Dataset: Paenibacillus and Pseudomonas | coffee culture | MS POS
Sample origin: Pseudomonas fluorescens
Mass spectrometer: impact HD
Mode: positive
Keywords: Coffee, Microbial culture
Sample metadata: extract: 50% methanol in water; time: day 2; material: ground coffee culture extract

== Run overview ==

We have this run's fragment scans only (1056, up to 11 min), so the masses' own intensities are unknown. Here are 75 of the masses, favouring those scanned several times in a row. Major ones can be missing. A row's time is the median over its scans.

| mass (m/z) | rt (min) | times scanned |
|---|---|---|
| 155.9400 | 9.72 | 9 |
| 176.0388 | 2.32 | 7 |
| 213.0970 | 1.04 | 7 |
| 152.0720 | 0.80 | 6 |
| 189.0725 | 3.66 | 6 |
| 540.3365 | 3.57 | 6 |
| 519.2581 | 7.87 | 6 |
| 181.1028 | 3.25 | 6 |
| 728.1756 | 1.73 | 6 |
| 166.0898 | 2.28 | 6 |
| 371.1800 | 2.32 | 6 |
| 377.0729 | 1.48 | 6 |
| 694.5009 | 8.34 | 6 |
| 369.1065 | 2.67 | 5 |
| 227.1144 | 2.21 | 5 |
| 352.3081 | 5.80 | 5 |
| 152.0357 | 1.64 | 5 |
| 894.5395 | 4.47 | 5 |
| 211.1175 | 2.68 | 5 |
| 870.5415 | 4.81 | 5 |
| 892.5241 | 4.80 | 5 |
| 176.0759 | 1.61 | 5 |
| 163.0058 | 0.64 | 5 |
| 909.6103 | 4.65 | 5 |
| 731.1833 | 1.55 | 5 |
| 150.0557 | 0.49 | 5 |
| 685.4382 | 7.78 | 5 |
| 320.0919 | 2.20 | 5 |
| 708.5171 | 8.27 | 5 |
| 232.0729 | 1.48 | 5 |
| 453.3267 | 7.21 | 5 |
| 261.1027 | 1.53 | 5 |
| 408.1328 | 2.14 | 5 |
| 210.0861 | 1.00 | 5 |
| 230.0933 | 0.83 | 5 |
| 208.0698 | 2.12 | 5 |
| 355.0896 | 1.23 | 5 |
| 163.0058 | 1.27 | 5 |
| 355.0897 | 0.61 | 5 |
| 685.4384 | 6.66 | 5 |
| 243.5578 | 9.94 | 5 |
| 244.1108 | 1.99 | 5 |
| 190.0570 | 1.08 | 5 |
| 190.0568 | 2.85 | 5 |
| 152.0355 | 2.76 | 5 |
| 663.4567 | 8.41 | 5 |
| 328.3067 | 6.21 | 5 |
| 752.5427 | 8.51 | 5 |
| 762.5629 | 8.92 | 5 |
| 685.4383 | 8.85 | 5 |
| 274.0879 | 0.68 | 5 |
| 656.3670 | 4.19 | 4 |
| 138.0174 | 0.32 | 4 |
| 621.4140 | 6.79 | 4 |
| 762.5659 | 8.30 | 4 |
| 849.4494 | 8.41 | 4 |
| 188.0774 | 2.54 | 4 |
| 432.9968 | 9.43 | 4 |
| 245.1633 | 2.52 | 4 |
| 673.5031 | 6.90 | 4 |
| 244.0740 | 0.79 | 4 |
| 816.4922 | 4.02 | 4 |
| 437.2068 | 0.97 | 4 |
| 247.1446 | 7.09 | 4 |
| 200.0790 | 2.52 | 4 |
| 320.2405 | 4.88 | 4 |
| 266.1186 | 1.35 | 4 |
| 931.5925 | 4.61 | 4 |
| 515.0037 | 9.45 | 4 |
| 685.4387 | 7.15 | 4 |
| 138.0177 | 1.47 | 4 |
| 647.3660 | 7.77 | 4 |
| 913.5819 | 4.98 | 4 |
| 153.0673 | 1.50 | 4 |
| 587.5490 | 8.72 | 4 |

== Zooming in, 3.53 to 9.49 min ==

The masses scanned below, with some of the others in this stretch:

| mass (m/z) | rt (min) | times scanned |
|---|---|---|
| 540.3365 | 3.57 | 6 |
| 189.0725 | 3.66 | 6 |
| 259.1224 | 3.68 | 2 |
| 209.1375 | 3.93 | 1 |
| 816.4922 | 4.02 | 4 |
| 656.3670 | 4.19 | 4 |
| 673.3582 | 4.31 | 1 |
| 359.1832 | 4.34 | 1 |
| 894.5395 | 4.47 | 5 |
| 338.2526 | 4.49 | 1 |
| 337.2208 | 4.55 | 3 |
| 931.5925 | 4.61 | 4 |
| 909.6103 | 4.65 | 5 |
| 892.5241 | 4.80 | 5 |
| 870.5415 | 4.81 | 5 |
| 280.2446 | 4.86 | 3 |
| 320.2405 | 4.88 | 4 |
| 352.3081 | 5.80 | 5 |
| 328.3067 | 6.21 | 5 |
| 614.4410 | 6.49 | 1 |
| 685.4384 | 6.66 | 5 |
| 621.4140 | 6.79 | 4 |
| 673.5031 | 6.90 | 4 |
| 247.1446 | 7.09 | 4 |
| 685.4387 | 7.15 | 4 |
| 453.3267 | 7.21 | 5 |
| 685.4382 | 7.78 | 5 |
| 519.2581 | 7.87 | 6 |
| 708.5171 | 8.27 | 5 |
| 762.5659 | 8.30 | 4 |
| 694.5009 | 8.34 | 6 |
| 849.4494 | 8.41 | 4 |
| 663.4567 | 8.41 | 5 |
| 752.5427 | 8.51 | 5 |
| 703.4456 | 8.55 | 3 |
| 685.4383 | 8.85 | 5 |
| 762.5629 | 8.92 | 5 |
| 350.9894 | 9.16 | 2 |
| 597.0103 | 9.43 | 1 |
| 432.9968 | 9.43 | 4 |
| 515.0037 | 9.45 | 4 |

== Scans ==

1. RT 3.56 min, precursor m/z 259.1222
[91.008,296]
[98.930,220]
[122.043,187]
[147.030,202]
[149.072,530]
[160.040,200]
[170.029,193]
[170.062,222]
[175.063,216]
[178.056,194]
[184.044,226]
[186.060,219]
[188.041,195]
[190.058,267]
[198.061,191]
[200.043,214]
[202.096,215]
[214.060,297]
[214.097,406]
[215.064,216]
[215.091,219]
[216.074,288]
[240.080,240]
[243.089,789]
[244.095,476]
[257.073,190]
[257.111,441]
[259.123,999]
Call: Ion formula probably C18H15N2+. A better scan would help confirm this. Much of the strong signal is not assigned to this ion.

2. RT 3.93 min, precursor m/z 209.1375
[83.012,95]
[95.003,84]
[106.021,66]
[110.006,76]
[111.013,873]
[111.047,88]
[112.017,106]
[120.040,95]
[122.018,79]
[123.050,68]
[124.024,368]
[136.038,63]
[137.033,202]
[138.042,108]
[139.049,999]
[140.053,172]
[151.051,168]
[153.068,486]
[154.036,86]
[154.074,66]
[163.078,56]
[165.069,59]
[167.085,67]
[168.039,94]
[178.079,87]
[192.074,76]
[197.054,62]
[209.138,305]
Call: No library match. No confident formula.

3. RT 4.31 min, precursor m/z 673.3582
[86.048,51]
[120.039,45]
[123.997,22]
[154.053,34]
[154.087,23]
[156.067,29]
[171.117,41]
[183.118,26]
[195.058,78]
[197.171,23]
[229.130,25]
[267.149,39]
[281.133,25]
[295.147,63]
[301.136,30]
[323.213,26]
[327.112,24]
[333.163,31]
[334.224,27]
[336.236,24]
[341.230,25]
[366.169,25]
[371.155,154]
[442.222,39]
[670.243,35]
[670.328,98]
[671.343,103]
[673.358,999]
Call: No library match. No confident formula. Fragments with one fitting formula: 171.117 C13H15+.

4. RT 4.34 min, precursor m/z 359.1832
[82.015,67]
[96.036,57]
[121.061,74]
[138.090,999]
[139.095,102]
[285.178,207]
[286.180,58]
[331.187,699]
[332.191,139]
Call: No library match. No confident formula. Mass differences fit CO to 331.187.

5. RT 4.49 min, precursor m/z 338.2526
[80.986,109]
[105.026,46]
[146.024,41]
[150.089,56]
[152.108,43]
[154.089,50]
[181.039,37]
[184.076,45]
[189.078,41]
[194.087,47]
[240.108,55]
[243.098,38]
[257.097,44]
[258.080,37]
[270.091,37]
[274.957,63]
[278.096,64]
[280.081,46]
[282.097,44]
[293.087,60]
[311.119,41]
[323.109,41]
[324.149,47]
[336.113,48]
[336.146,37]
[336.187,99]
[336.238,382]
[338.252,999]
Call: Ion formula probably C20H36NOS+.

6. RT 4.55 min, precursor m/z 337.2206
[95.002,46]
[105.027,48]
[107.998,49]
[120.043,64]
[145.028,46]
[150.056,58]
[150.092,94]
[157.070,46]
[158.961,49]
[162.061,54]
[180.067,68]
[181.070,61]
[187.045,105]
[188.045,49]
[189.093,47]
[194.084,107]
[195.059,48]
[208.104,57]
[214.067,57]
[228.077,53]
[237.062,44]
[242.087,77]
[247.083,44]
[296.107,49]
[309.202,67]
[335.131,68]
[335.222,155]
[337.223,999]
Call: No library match. No confident formula.

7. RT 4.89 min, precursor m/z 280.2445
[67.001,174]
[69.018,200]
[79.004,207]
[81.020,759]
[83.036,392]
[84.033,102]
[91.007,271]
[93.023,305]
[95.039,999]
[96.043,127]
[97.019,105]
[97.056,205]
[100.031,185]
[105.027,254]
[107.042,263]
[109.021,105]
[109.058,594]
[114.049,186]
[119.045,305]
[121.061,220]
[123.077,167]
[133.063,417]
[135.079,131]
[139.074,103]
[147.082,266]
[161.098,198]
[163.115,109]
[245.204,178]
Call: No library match. No confident formula.

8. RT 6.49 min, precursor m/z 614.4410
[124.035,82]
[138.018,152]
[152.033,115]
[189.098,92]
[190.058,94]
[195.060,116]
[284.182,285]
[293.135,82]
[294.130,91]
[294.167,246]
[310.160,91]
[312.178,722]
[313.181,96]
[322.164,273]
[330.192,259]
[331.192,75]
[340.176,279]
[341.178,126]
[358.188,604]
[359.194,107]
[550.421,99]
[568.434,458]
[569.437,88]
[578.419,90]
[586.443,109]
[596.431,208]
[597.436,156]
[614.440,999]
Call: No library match. Candidate ion formulas, none certain: C32H60N3O8+, score 0.40. Mass differences fit H2O to 596.431, CO to 586.443, CH2O2 to 568.434, CH2O2 + H2O to 550.421.

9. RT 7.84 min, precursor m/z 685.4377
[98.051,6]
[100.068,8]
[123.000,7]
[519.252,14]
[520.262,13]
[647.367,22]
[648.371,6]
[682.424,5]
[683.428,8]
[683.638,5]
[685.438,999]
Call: Ion formula probably C42H63NaO4P+. Another ion of the same compound would help confirm this.

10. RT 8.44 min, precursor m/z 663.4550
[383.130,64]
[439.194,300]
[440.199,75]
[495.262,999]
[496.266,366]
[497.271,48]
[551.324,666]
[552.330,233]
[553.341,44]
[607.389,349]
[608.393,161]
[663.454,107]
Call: Ion formula probably C42H64O4P+. Another ion of the same compound would help confirm this.

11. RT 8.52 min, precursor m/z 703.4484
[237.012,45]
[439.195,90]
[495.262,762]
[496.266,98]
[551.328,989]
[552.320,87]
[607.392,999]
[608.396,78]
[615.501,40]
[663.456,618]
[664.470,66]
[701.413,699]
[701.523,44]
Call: Ion formula probably C42H65NaO5P+.
Peaks: 495.262: C28H41NaO4P+; 663.456: C42H64O4P+ (HNaO lost)

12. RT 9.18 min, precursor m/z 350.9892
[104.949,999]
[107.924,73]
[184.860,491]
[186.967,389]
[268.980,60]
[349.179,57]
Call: Reads as inorganic or metal-containing ion.

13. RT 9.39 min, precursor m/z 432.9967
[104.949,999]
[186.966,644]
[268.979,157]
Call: Reads as inorganic or metal-containing ion.

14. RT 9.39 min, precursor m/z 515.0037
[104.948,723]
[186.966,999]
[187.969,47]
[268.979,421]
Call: Reads as inorganic or metal-containing ion.

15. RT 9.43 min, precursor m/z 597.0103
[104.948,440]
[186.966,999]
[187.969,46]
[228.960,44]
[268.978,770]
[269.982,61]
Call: Reads as inorganic or metal-containing ion.

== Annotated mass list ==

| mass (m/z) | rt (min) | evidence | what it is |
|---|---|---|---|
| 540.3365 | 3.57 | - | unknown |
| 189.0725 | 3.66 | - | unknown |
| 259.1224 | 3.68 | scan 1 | tentatively C18H15N2+ (the spectrum may be mixed) |
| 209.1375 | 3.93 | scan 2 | unknown |
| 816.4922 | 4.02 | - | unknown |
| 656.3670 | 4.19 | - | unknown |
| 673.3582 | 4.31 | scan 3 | unknown |
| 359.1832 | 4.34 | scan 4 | unknown |
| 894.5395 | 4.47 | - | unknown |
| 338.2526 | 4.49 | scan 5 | tentatively C20H36NOS+ |
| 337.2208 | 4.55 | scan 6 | unknown |
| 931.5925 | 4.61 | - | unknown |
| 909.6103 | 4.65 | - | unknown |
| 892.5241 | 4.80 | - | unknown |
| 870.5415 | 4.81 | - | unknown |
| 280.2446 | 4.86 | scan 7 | unknown |
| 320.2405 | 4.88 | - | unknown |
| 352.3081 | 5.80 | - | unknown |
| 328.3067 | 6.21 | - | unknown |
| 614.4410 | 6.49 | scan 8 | unknown |
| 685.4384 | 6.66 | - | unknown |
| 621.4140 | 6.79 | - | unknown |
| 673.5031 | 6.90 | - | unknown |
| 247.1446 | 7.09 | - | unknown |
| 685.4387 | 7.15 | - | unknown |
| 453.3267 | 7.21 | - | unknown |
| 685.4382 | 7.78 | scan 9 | tentatively C42H63NaO4P+ |
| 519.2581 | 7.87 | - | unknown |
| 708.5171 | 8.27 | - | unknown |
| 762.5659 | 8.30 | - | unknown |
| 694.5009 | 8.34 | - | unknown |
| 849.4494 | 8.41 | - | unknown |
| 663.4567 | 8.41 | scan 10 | tentatively C42H64O4P+ |
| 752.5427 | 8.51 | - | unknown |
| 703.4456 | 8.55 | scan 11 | tentatively C42H65NaO5P+ |
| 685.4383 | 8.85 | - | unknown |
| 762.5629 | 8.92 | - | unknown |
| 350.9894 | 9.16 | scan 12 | probably an inorganic or metal-containing ion |
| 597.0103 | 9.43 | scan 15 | probably an inorganic or metal-containing ion |
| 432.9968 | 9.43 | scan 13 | probably an inorganic or metal-containing ion |
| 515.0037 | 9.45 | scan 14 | probably an inorganic or metal-containing ion |